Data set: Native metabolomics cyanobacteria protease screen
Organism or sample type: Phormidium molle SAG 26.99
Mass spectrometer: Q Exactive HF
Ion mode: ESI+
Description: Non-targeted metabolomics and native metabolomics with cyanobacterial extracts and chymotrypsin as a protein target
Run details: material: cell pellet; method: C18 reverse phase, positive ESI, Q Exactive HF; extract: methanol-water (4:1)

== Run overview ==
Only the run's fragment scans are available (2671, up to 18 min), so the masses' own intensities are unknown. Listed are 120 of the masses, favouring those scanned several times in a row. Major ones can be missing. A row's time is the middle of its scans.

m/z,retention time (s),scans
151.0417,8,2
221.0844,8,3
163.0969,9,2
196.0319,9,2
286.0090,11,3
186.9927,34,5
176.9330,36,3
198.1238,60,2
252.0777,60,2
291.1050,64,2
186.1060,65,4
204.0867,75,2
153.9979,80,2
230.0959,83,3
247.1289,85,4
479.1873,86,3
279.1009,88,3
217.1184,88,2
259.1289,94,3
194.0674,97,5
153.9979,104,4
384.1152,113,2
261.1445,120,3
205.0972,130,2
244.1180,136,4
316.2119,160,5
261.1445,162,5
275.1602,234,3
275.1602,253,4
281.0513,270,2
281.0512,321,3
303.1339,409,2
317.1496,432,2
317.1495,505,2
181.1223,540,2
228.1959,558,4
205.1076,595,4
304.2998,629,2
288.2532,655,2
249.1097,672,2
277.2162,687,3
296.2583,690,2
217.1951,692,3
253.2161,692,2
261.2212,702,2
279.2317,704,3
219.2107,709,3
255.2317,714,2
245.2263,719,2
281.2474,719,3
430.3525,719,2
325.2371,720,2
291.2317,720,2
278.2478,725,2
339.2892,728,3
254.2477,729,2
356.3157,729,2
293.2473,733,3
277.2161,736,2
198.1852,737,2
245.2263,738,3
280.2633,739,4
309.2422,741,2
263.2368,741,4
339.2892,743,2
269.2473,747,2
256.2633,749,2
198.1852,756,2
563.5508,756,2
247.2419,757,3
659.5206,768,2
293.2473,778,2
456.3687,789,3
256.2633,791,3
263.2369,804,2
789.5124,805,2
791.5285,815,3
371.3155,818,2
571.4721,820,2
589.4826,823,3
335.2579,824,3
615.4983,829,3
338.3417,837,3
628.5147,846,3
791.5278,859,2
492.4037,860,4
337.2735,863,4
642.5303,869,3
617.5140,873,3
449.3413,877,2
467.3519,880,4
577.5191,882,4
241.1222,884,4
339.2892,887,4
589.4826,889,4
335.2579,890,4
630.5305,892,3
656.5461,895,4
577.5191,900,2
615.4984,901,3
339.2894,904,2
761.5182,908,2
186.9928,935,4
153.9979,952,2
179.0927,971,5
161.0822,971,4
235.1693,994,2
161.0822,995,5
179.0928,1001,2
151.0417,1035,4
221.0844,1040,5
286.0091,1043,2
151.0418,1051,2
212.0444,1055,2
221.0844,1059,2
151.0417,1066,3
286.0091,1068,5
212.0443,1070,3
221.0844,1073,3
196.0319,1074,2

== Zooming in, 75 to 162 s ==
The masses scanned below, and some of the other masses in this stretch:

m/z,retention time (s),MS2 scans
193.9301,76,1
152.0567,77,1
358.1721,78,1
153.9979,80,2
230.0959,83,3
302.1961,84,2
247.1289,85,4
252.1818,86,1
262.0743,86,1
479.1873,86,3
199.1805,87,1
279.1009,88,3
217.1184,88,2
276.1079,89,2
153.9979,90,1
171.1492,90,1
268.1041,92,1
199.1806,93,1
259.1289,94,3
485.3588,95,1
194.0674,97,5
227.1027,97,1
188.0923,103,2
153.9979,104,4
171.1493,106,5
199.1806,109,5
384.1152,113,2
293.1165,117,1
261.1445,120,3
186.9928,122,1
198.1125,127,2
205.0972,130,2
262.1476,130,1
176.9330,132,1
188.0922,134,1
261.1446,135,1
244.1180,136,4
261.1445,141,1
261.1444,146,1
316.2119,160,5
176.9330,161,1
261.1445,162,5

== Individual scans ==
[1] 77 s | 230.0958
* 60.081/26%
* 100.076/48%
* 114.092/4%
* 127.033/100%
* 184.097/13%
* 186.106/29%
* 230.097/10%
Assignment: C9H16N3O2S, [M]+: Ergothioneine or an isomer (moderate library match). C[N+](C)(C)C(Cc1c[nH]c(=S)[nH]1)C(=O)O.
Peaks:
60.081: C3H10N+
127.033: C5H7N2S+
186.106: C8H16N3S+ (CO2 lost)
230.097: C9H16N3O2S+ precursor

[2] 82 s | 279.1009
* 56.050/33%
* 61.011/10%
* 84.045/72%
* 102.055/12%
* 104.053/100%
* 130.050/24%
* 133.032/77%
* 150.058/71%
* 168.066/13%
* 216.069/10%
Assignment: [M+H]+ of gamma-Glutamylmethionine (C10H18N2O5S); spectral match. CSCCC(N=C(O)CCC(N)C(=O)O)C(=O)O Stereochemistry is not determined.
Peaks:
56.050: C3H6N+
61.011: C2H5S+
84.045: C4H6NO+
102.055: C4H8NO2+ (*CCC(N)C(=O)O)
104.053: C4H10NS+
130.050: C5H8NO3+
133.032: C5H9O2S+ (*C(CCSC)C(=O)O)
150.058: C5H12NO2S+
168.066: C8H10NO3+
216.069: C9H14NO3S+ (CH5NO2 lost)

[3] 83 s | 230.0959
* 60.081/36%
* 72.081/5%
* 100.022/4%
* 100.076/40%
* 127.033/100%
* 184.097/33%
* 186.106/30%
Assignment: Composition C9H16N3O2S+; not identified further.
Peaks:
60.081: C3H10N+
72.081: C4H10N+
100.022: C4H6NS+
100.076: C5H10NO+
127.033: C5H7N2S+
186.106: C8H16N3S+ (CO2 lost)

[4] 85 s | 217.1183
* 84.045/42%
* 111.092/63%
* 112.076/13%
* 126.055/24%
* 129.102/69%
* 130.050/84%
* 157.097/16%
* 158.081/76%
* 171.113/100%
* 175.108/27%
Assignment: Ion C9H17N2O4+, likely [M+H]+ of C9H16N2O4; structure open.
Peaks:
84.045: C4H6NO+
111.092: C6H11N2+
112.076: C6H10NO+
126.055: C6H8NO2+ (C3H9NO2 lost)
129.102: C6H13N2O+ (C3H4O3 lost)
130.050: C5H8NO3+ (C4H9NO lost)
157.097: C7H13N2O2+ (C2H4O2 lost)
158.081: C7H12NO3+ (C2H5NO lost)
171.113: C8H15N2O2+ (CH2O2 lost)
175.108: C7H15N2O3+ (C2H2O lost)

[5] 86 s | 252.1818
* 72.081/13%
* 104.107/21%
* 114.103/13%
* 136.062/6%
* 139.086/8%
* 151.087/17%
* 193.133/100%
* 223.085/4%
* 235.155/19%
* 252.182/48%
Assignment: Ion C12H22N5O+, likely [M+H]+ of C12H21N5O; structure open.
Ranked candidates for C12H21N5O [M+H]+:
Arglecin, CC(C)Cc1ncc(CCCNC(=N)N)[nH]c1=O, p=0.16
CC(C)C1C(=O)C(CCCNC(=N)N)=NC=C1N, p=0.04
not listed, p=0.80
Peaks:
72.081: C4H10N+
104.107: C5H14NO+
114.103: C5H12N3+
136.062: C5H6N5+
139.086: C7H11N2O+
151.087: C8H11N2O+
193.133: C11H17N2O+ (CH5N3 lost)
235.155: C12H19N4O+ (NH3 lost)
252.182: C12H22N5O+ precursor

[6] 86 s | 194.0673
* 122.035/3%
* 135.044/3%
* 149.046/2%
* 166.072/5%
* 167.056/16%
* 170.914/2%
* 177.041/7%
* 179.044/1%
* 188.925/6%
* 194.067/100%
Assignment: Ion C7H8N5O2+, likely [M+H]+ of C7H7N5O2; structure open.
Peaks:
122.035: C5H4N3O+ (C2H4N2O lost)
149.046: C6H5N4O+ (CH3NO lost)
166.072: C6H8N5O+ (CO lost)
167.056: C6H7N4O2+ (HCN lost)
177.041: C7H5N4O2+ (NH3 lost)
194.067: C7H8N5O2+ precursor

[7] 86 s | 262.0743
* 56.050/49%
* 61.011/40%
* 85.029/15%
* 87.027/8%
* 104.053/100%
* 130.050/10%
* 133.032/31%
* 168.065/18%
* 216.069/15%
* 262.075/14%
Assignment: Appears at about the same time as scan 2, and together they fit one molecule, C10H18N2O5S, as [M+H]+ there and [M+H-NH3]+ here. The ion is then C10H16NO5S+.
Ranked candidates for C10H15NO5S [M+H]+:
CSCCC(NC(=O)C1CCC(=O)O1)C(=O)O (in silico), p=0.05
CSCCC(NC(=O)C1=COCCO1)C(=O)O, p=0.05
CSCCC(NC(=O)CCC(=O)C=O)C(=O)O (in silico), p=0.04
not listed, p=0.86
Peaks:
56.050: C3H6N+
61.011: C2H5S+
85.029: C4H5O2+
87.027: C4H7S+
104.053: C4H10NS+
130.050: C5H8NO3+
133.032: C5H9O2S+
168.065: C8H10NO3+ (C2H6O2S lost)
216.069: C9H14NO3S+ (CH2O2 lost)
262.075: C10H16NO5S+ precursor

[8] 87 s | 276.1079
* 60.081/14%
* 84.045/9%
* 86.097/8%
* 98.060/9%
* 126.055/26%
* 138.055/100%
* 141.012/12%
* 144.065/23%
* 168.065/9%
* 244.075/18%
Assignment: [M+H-H2O]+ of C11H19NO8, probably N-Acetylmuramic Acid, CC(=O)NC1C(O)OC(CO)C(O)C1OC(C)C(=O)O.
Ranked candidates:
N-Acetylmuramic Acid, CC(=O)NC1C(O)OC(CO)C(O)C1OC(C)C(=O)O as [M+H-H2O]+, p=0.73
CC(O)=NC1C2OCC(O2)C(O)C1OC(C)C(=O)O as [M+H]+, p=0.13
not listed, p=0.14
Peaks:
60.081: C3H10N+
84.045: C4H6NO+
86.097: C5H12N+
98.060: C5H8NO+
126.055: C6H8NO2+
138.055: C7H8NO2+
144.065: C6H10NO3+

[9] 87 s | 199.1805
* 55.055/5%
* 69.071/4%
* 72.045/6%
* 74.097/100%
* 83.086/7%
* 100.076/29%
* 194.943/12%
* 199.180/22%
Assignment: Ion C11H23N2O+, likely [M+H]+ of C11H22N2O; structure open.
Ranked candidates for C11H22N2O [M+H]+:
3-cyclohexyl-1,1-diethylurea, CCN(CC)C(=O)NC1CCCCC1, p=0.20
not listed, p=0.80
Peaks:
55.055: C4H7+
69.071: C5H9+
72.045: C3H6NO+
74.097: C4H12N+
83.086: C6H11+
100.076: C5H10NO+ (C6H13N lost)
199.180: C11H23N2O+ precursor

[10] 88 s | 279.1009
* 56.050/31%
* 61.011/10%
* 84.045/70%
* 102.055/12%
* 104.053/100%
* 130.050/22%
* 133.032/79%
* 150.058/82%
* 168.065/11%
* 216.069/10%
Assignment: gamma-Glutamylmethionine, C10H18N2O5S, [M+H]+, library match (level 2). SMILES CSCCC(N=C(O)CCC(N)C(=O)O)C(=O)O Stereochemistry is not determined.
Peaks:
56.050: C3H6N+
61.011: C2H5S+
84.045: C4H6NO+
102.055: C4H8NO2+ (*CCC(N)C(=O)O)
104.053: C4H10NS+
130.050: C5H8NO3+
133.032: C5H9O2S+ (*C(CCSC)C(=O)O)
150.058: C5H12NO2S+
168.065: C8H10NO3+
216.069: C9H14NO3S+ (CH5NO2 lost)

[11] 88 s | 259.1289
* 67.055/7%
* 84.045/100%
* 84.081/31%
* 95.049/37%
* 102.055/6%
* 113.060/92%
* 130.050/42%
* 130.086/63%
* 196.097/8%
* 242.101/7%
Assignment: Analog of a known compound (NC(CCCCNC(=O)CCC(N)C(=O)O)C(=O)O); mass difference -17.0265, -H3N. Ion formula C11H19N2O5+. The formula is firmer than the structure.
Peaks:
67.055: C5H7+
84.045: C4H6NO+
84.081: C5H10N+
102.055: C4H8NO2+
113.060: C6H9O2+
130.050: C5H8NO3+
130.086: C6H12NO2+
196.097: C10H14NO3+ (CH5NO2 lost)

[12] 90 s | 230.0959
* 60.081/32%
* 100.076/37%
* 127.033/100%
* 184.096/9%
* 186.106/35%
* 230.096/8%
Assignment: Composition C9H16N3O2S+; not identified further.
Peaks:
60.081: C3H10N+
100.076: C5H10NO+
127.033: C5H7N2S+
186.106: C8H16N3S+ (CO2 lost)
230.096: C9H16N3O2S+ precursor

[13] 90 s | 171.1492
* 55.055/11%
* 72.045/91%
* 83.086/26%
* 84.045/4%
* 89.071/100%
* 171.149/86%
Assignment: Ion C9H19N2O+, likely [M+H]+ of C9H18N2O; structure open.
Ranked candidates for C9H18N2O [M+H]+:
3-Cyclohexyl-1,1-dimethylurea, CN(C)C(=O)NC1CCCCC1, p=0.28
not listed, p=0.72
Peaks:
55.055: C4H7+
72.045: C3H6NO+ (C6H13N lost)
83.086: C6H11+ (C3H8N2O lost)
84.045: C4H6NO+ (C5H13N lost)
89.071: C3H9N2O+ (C6H10 lost)
171.149: C9H19N2O+ precursor

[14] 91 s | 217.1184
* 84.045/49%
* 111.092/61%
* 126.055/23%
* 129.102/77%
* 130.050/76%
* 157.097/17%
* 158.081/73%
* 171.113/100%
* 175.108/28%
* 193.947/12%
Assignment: Ion C9H17N2O4+, likely [M+H]+ of C9H16N2O4; structure open.
Peaks:
84.045: C4H6NO+
111.092: C6H11N2+
126.055: C6H8NO2+ (C3H9NO2 lost)
129.102: C6H13N2O+ (C3H4O3 lost)
130.050: C5H8NO3+ (C4H9NO lost)
157.097: C7H13N2O2+ (C2H4O2 lost)
158.081: C7H12NO3+ (C2H5NO lost)
171.113: C8H15N2O2+ (CH2O2 lost)
175.108: C7H15N2O3+ (C2H2O lost)

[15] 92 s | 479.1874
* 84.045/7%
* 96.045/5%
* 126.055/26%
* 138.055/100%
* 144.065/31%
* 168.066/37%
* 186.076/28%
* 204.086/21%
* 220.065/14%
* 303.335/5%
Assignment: [M+H-H2O]+ of C19H32N2O13; probably (NAG)(NAM)-None, CC(=O)NC1C(OC2C(CO)OC(O)C(NC(C)=O)C2OC(C)C(=O)O)OC(CO)C(O)C1O or a near isomer. Class: Organooxygen compounds.
Ranked candidates:
(NAG)(NAM)-None, CC(=O)NC1C(OC2C(CO)OC(O)C(NC(C)=O)C2OC(C)C(=O)O)OC(CO)C(O)C1O as [M+H-H2O]+, p=0.48
(NAG)(anNAM)-None, CC(=O)NC1C(OC2C3COC(O3)C(NC(C)=O)C2OC(C)C(=O)O)OC(CO)C(O)C1O as [M+H]+, p=0.07
beta-MurNAc-(1->4)-GlcpNAc, CC(=O)NC1C(O)OC(CO)C(OC2OC(CO)C(O)C(OC(C)C(=O)O)C2NC(C)=O)C1O as [M+H-H2O]+, p=0.07
CC(=O)NC1C(OC(=O)C(C)OC2C(O)C(CO)OC(O)C2NC(C)=O)OC(CO)C(O)C1O as [M+H-H2O]+, p=0.03
not listed, p=0.35
Peaks:
84.045: C4H6NO+
96.045: C5H6NO+
126.055: C6H8NO2+
138.055: C7H8NO2+
144.065: C6H10NO3+
168.066: C8H10NO3+
186.076: C8H12NO4+

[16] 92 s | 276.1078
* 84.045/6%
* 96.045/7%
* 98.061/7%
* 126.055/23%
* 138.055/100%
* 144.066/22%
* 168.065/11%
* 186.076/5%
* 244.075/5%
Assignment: Composition C11H18NO7+; not identified further.
Peaks:
84.045: C4H6NO+
96.045: C5H6NO+
98.061: C5H8NO+
126.055: C6H8NO2+
138.055: C7H8NO2+
144.066: C6H10NO3+
168.065: C8H10NO3+
186.076: C8H12NO4+ (C3H6O3 lost)

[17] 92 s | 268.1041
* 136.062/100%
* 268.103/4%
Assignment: Composition C10H14N5O4+; not identified further.
Ranked candidates for C10H13N5O4 [M+H]+:
2-(hydroxymethyl)-5-(2-imino-1H-purin-9-yl)oxolane-3,4-diol, N=c1nc2c(c[nH]1)ncn2C1OC(CO)C(O)C1O, p=0.16
Adenosine, Nc1ncnc2c1ncn2C1OC(CO)C(O)C1O, p=0.08
Nc1nncc2c1ncn2C1OC(CO)C(O)C1O, p=0.05
not listed, p=0.71
Peaks:
136.062: C5H6N5+
268.103: C10H14N5O4+ precursor

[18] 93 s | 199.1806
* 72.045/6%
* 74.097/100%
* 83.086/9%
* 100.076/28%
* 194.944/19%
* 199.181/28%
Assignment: Ion C11H23N2O+, likely [M+H]+ of C11H22N2O; structure open.
Ranked candidates for C11H22N2O [M+H]+:
3-cyclohexyl-1,1-diethylurea, CCN(CC)C(=O)NC1CCCCC1, p=0.20
not listed, p=0.80
Peaks:
72.045: C3H6NO+
74.097: C4H12N+
83.086: C6H11+
100.076: C5H10NO+ (C6H13N lost)
199.181: C11H23N2O+ precursor

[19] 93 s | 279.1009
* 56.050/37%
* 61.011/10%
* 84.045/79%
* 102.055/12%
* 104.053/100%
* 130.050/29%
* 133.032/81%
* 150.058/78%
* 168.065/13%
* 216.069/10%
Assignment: Neutral formula C10H18N2O5S ([M+H]+); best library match gamma-Glutamylmethionine, SMILES CSCCC(N=C(O)CCC(N)C(=O)O)C(=O)O.
Peaks:
56.050: C3H6N+
61.011: C2H5S+
84.045: C4H6NO+
102.055: C4H8NO2+ (*CCC(N)C(=O)O)
104.053: C4H10NS+
130.050: C5H8NO3+
133.032: C5H9O2S+ (*C(CCSC)C(=O)O)
150.058: C5H12NO2S+
168.065: C8H10NO3+
216.069: C9H14NO3S+ (CH5NO2 lost)

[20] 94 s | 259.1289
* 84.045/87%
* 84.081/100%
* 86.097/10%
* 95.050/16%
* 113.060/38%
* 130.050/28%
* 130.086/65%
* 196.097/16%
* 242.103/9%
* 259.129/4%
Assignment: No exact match. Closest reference: gamma-Glutamylleucine, CC(C)CC(NC(=O)CCC(N)C(=O)O)C(=O)O ([M+H]+ 261.1445), shifted by -2.0157 (-H2). Likely C11H18N2O5, observed as [M+H]+. Treat the relationship as a lead only.
Peaks:
84.045: C4H6NO+
84.081: C5H10N+
86.097: C5H12N+
130.050: C5H8NO3+
130.086: C6H12NO2+
196.097: C10H14NO3+ (CH5NO2 lost)
242.103: C11H16NO5+ (NH3 lost)
259.129: C11H19N2O5+ precursor

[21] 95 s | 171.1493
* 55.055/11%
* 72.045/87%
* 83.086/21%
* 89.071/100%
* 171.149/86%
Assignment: Ion C9H19N2O+, likely [M+H]+ of C9H18N2O; structure open.
Ranked candidates for C9H18N2O [M+H]+:
3-Cyclohexyl-1,1-dimethylurea, CN(C)C(=O)NC1CCCCC1, p=0.28
not listed, p=0.72
Peaks:
55.055: C4H7+
72.045: C3H6NO+ (C6H13N lost)
83.086: C6H11+ (C3H8N2O lost)
89.071: C3H9N2O+ (C6H10 lost)
171.149: C9H19N2O+ precursor

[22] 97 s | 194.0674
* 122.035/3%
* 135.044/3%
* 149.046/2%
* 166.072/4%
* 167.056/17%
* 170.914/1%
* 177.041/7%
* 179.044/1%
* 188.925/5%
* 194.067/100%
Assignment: Ion C7H8N5O2+, likely [M+H]+ of C7H7N5O2; structure open. Class: Pteridines and derivatives.
Ranked candidates for C7H7N5O2 [M+H]+:
6-(hydroxymethyl)-2-imino-1H-pteridin-4-ol, N=c1nc(O)c2nc(CO)cnc2[nH]1, p=0.43
2-amino-3-methyl-5H-pteridine-4,6-dione, Cn1c(N)nc2ncc(=O)[nH]c2c1=O, p=0.08
2-amino-7-methyl-3,5-dihydropteridine-4,6-dione, Cc1nc2[nH]c(=N)nc(O)c2[nH]c1=O, p=0.05
2-amino-3-methyl-8H-pteridine-4,7-dione, Cn1c(N)nc2[nH]c(=O)cnc2c1=O, p=0.03
not listed, p=0.41
Peaks:
122.035: C5H4N3O+ (C2H4N2O lost)
135.044: C6H5N3O+•
149.046: C6H5N4O+ (CH3NO lost)
166.072: C6H8N5O+ (CO lost)
167.056: C6H7N4O2+ (HCN lost)
177.041: C7H5N4O2+ (NH3 lost)
194.067: C7H8N5O2+ precursor

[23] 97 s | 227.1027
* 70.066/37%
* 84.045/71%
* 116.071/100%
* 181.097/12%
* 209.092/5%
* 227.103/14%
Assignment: [M+H]+ of PyroGlu-Pro (C10H14N2O4); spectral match. C(=O)(O)C1CCCN1C(=O)C1CCC(=O)N1 Stereochemistry is not determined.
Peaks:
70.066: C4H8N+ pyrrolinium (proline/pyrrolidine immonium)
84.045: C4H6NO+ (*C1CCC(=O)N1)
116.071: C5H10NO2+
181.097: C9H13N2O2+ (CH2O2 lost)
209.092: C10H13N2O3+ (H2O lost)
227.103: C10H15N2O4+ precursor

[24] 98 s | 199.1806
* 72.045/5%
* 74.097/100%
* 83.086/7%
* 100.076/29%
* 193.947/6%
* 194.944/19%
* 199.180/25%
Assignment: Ion C11H23N2O+, likely [M+H]+ of C11H22N2O; structure open.
Ranked candidates for C11H22N2O [M+H]+:
3-cyclohexyl-1,1-diethylurea, CCN(CC)C(=O)NC1CCCCC1, p=0.20
not listed, p=0.80
Peaks:
72.045: C3H6NO+
74.097: C4H12N+
83.086: C6H11+
100.076: C5H10NO+ (C6H13N lost)
199.180: C11H23N2O+ precursor

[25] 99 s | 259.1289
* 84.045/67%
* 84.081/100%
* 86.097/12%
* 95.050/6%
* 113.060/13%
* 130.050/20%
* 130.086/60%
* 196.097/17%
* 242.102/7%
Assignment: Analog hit: gamma-Glutamylleucine | CC(C)CC(NC(=O)CCC(N)C(=O)O)C(=O)O | [M+H]+ | delta -2.0157 | -H2. So [M+H]+ of C11H18N2O5. Treat the relationship as a lead only.
Peaks:
84.045: C4H6NO+
84.081: C5H10N+
86.097: C5H12N+
130.050: C5H8NO3+
130.086: C6H12NO2+
196.097: C10H14NO3+ (CH5NO2 lost)
242.102: C11H16NO5+ (NH3 lost)

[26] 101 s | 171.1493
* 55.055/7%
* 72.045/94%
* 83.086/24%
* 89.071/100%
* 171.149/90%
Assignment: Ion C9H19N2O+, likely [M+H]+ of C9H18N2O; structure open.
Ranked candidates for C9H18N2O [M+H]+:
3-Cyclohexyl-1,1-dimethylurea, CN(C)C(=O)NC1CCCCC1, p=0.28
not listed, p=0.72
Peaks:
55.055: C4H7+
72.045: C3H6NO+ (C6H13N lost)
83.086: C6H11+ (C3H8N2O lost)
89.071: C3H9N2O+ (C6H10 lost)
171.149: C9H19N2O+ precursor

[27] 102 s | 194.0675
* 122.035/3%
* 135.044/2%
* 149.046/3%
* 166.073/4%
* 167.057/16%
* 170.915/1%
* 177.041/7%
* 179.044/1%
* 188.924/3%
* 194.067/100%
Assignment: Ion C7H8N5O2+, likely [M+H]+ of C7H7N5O2; structure open.
Ranked candidates for C7H7N5O2 [M+H]+:
6-(hydroxymethyl)-2-imino-1H-pteridin-4-ol, N=c1nc(O)c2nc(CO)cnc2[nH]1, p=0.43
2-amino-3-methyl-5H-pteridine-4,6-dione, Cn1c(N)nc2ncc(=O)[nH]c2c1=O, p=0.08
2-amino-7-methyl-3,5-dihydropteridine-4,6-dione, Cc1nc2[nH]c(=N)nc(O)c2[nH]c1=O, p=0.05
2-amino-3-methyl-8H-pteridine-4,7-dione, Cn1c(N)nc2[nH]c(=O)cnc2c1=O, p=0.03
not listed, p=0.41
Peaks:
122.035: C5H4N3O+ (C2H4N2O lost)
149.046: C6H5N4O+ (CH3NO lost)
166.073: C6H8N5O+ (CO lost)
167.057: C6H7N4O2+ (HCN lost)
177.041: C7H5N4O2+ (NH3 lost)
194.067: C7H8N5O2+ precursor

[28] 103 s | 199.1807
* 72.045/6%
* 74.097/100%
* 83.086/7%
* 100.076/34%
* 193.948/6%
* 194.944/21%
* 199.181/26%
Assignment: Ion C11H23N2O+, likely [M+H]+ of C11H22N2O; structure open. Class: Organic carbonic acids and derivatives.
Ranked candidates for C11H22N2O [M+H]+:
3-cyclohexyl-1,1-diethylurea, CCN(CC)C(=O)NC1CCCCC1, p=0.20
not listed, p=0.80
Peaks:
72.045: C3H6NO+
74.097: C4H12N+
83.086: C6H11+
100.076: C5H10NO+ (C6H13N lost)
199.181: C11H23N2O+ precursor

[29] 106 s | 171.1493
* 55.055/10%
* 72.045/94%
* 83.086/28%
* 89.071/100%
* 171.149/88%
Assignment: Ion C9H19N2O+, likely [M+H]+ of C9H18N2O; structure open.
Ranked candidates for C9H18N2O [M+H]+:
3-Cyclohexyl-1,1-dimethylurea, CN(C)C(=O)NC1CCCCC1, p=0.28
not listed, p=0.72
Peaks:
55.055: C4H7+
72.045: C3H6NO+ (C6H13N lost)
83.086: C6H11+ (C3H8N2O lost)
89.071: C3H9N2O+ (C6H10 lost)
171.149: C9H19N2O+ precursor

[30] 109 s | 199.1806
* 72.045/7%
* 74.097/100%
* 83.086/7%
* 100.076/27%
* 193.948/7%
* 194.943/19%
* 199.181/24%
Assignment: Ion C11H23N2O+, likely [M+H]+ of C11H22N2O; structure open. Class: Organic carbonic acids and derivatives.
Ranked candidates for C11H22N2O [M+H]+:
3-cyclohexyl-1,1-diethylurea, CCN(CC)C(=O)NC1CCCCC1, p=0.20
not listed, p=0.80
Peaks:
72.045: C3H6NO+
74.097: C4H12N+
83.086: C6H11+
100.076: C5H10NO+ (C6H13N lost)
199.181: C11H23N2O+ precursor

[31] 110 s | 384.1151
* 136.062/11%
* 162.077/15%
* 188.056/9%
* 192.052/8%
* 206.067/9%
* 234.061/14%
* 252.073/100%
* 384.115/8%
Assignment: [M+H]+, C14H17N5O8, O=C(O)CC(Nc1ncnc2c1ncn2C1OC(CO)C(O)C1O)C(=O)O, S-N6-succinyladenosine [level 2].
Peaks:
136.062: C5H6N5+ protonated adenine
188.056: C7H10NO5+
192.052: C7H6N5O2+
206.067: C7H12NO6+
234.061: C8H12NO7+
384.115: C14H18N5O8+ precursor

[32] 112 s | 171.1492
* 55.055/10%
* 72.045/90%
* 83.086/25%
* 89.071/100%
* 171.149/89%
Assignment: Ion C9H19N2O+, likely [M+H]+ of C9H18N2O; structure open.
Ranked candidates for C9H18N2O [M+H]+:
3-Cyclohexyl-1,1-dimethylurea, CN(C)C(=O)NC1CCCCC1, p=0.28
not listed, p=0.72
Peaks:
55.055: C4H7+
72.045: C3H6NO+ (C6H13N lost)
83.086: C6H11+ (C3H8N2O lost)
89.071: C3H9N2O+ (C6H10 lost)
171.149: C9H19N2O+ precursor

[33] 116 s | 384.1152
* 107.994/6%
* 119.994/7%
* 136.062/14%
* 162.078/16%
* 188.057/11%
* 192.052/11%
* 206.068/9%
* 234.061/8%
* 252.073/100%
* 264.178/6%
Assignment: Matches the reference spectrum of S-N6-succinyladenosine. Formula C14H17N5O8, ion [M+H]+, structure C(=O)(O)C(CC(=O)O)Nc1ncnc2c1ncn2C1OC(CO)C(O)C1O. Isomers are not excluded.
Peaks:
136.062: C5H6N5+ protonated adenine
162.078: C7H8N5+
188.057: C8H6N5O+
192.052: C7H6N5O2+
206.068: C8H8N5O2+
234.061: C8H12NO7+

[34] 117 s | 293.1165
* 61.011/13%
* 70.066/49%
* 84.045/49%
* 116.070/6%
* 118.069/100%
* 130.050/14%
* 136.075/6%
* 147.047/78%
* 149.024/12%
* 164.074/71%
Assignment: Ion C11H21N2O5S+, likely [M+H]+ of C11H20N2O5S; structure open. Class: Carboxylic acids and derivatives.
Ranked candidates for C11H20N2O5S [M+H]+:
CSCCCC(NC(=O)CCC(N)C(=O)O)C(=O)O (in silico), p=0.21
not listed, p=0.79
Peaks:
61.011: C2H5S+
70.066: C4H8N+
84.045: C4H6NO+
116.070: C5H10NO2+
118.069: C5H12NS+
130.050: C5H8NO3+
136.075: C8H10NO+
147.047: C6H11O2S+
149.024: C8H5O3+
164.074: C6H14NO2S+

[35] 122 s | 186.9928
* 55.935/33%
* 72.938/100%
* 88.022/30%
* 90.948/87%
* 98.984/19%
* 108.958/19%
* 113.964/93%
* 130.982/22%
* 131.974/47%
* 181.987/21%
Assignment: Reads as inorganic or metal-containing ion.

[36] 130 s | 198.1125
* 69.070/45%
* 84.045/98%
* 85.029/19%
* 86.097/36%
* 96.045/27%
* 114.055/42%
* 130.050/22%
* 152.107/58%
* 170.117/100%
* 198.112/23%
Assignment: Composition C10H16NO3+; not identified further. Class: Carboxylic acids and derivatives.
Peaks:
69.070: C5H9+
84.045: C4H6NO+
85.029: C4H5O2+
86.097: C5H12N+
96.045: C5H6NO+
114.055: C5H8NO2+ (C5H8O lost)
130.050: C5H8NO3+ (C5H8 lost)
152.107: C9H14NO+ (CH2O2 lost)
170.117: C9H16NO2+ (CO lost)
198.112: C10H16NO3+ precursor

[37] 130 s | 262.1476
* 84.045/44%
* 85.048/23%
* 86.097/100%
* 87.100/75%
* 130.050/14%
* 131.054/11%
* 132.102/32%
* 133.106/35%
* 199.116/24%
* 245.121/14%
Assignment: Ion C11H21N2O5+, likely [M+H]+ of C11H20N2O5; structure open. What was isolated is the M+1 isotope of that ion.

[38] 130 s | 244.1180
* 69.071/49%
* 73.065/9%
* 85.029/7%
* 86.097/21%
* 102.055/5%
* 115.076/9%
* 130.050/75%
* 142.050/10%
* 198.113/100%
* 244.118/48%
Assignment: Ion C11H18NO5+, likely [M+H]+ of C11H17NO5; structure open.
Peaks:
69.071: C5H9+
73.065: C4H9O+
85.029: C4H5O2+
86.097: C5H12N+
102.055: C4H8NO2+
115.076: C6H11O2+
130.050: C5H8NO3+
142.050: C6H8NO3+
198.113: C10H16NO3+ (CH2O2 lost)
244.118: C11H18NO5+ precursor

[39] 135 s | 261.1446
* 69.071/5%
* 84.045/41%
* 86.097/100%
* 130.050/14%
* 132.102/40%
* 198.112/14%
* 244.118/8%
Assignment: [M+H]+ of gamma-Glutamylleucine (C11H20N2O5); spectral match. CC(C)CC(NC(=O)CCC(N)C(=O)O)C(=O)O Stereochemistry is not determined.
Peaks:
84.045: C4H6NO+
86.097: C5H12N+
130.050: C5H8NO3+
132.102: C6H14NO2+
198.112: C10H16NO3+ (CH5NO2 lost)
244.118: C11H18NO5+ (NH3 lost)

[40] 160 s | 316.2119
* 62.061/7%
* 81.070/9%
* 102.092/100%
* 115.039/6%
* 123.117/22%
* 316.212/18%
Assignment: Ion C16H30NO5+, likely [M+H]+ of C16H29NO5; structure open.
Ranked candidates for C16H29NO5 [M+H]+:
COC(=O)CCC(=O)OCCN1C(C)(C)CC(O)CC1(C)C, p=0.11
CC1(C)CC(OC(=O)CCCC(=O)O)CC(C)(C)N1CCO (in silico), p=0.03
COC(=O)CCC(=O)OC1CC(C)(C)N(CCO)C(C)(C)C1 (in silico), p=0.03
not listed, p=0.83
Peaks:
62.061: C2H8NO+
81.070: C6H9+
102.092: C5H12NO+
115.039: C5H7O3+
123.117: C9H15+
316.212: C16H30NO5+ precursor

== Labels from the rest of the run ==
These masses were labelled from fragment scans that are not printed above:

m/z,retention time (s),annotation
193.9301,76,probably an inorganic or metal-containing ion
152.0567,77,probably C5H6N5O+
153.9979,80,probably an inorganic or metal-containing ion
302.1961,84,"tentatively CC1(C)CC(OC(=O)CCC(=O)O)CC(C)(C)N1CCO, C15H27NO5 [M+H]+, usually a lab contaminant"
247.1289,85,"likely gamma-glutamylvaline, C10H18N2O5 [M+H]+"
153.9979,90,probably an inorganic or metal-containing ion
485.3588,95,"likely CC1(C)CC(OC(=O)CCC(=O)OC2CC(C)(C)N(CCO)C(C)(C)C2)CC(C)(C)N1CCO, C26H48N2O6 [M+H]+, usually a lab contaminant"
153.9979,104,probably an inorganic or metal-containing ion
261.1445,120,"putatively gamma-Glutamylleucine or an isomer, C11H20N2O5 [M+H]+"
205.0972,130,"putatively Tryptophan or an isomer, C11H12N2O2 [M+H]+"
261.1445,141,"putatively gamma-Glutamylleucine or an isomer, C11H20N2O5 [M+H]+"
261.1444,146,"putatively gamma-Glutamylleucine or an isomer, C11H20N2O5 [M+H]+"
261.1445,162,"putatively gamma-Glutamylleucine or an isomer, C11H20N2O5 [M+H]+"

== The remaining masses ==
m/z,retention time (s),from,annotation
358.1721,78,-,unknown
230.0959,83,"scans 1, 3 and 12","tentatively Ergothioneine or an isomer, C9H16N3O2S [M]+"
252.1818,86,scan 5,probably C12H21N5O [M+H]+
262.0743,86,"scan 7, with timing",probably [M+H-NH3]+ of the molecule that gives 279.1009 (putatively gamma-Glutamylmethionine)
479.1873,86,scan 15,"likely (NAG)(NAM)-None or an isomer, C19H32N2O13 [M+H-H2O]+"
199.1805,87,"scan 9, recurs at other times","probably C11H22N2O [M+H]+ (perhaps background, or a peak's tail)"
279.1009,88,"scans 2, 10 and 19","putatively gamma-Glutamylmethionine, C10H18N2O5S [M+H]+"
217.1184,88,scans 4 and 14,probably C9H16N2O4 [M+H]+
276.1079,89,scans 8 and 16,"likely N-Acetylmuramic Acid, C11H19NO8 [M+H-H2O]+"
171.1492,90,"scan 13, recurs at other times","probably C9H18N2O [M+H]+ (perhaps background, or a peak's tail)"
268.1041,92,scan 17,C10H14N5O4+
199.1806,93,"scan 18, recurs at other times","probably C11H22N2O [M+H]+ (perhaps background, or a peak's tail)"
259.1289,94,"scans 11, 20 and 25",probably C11H18N2O5 [M+H]+
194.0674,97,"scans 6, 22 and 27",probably C7H7N5O2 [M+H]+
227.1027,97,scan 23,"putatively PyroGlu-Pro, C10H14N2O4 [M+H]+"
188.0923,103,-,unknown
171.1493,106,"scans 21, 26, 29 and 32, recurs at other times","probably C9H18N2O [M+H]+ (perhaps background, or a peak's tail)"
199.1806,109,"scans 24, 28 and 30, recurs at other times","probably C11H22N2O [M+H]+ (perhaps background, or a peak's tail)"
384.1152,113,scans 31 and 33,"putatively S-N6-succinyladenosine, C14H17N5O8 [M+H]+"
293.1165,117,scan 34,probably C11H20N2O5S [M+H]+
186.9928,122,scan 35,probably an inorganic or metal-containing ion
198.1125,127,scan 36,C10H16NO3+
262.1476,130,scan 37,perhaps an isotope peak of C11H21N2O5+
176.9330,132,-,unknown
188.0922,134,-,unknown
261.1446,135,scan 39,"putatively gamma-Glutamylleucine or an isomer, C11H20N2O5 [M+H]+"
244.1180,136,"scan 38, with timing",probably [M+H-NH3]+ of the molecule that gives 261.1446 (putatively gamma-Glutamylleucine or an isomer)
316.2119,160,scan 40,probably C16H29NO5 [M+H]+
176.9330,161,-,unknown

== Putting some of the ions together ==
- At 88 s, 2 masses probably come from one molecule, putatively gamma-Glutamylmethionine (C10H18N2O5S): 279.1009 [M+H]+ and 262.0743 [M+H-NH3]+.
- At 135 s, 2 masses probably come from one molecule, putatively gamma-Glutamylleucine or an isomer (C11H20N2O5): 261.1446 [M+H]+ and 244.1180 [M+H-NH3]+.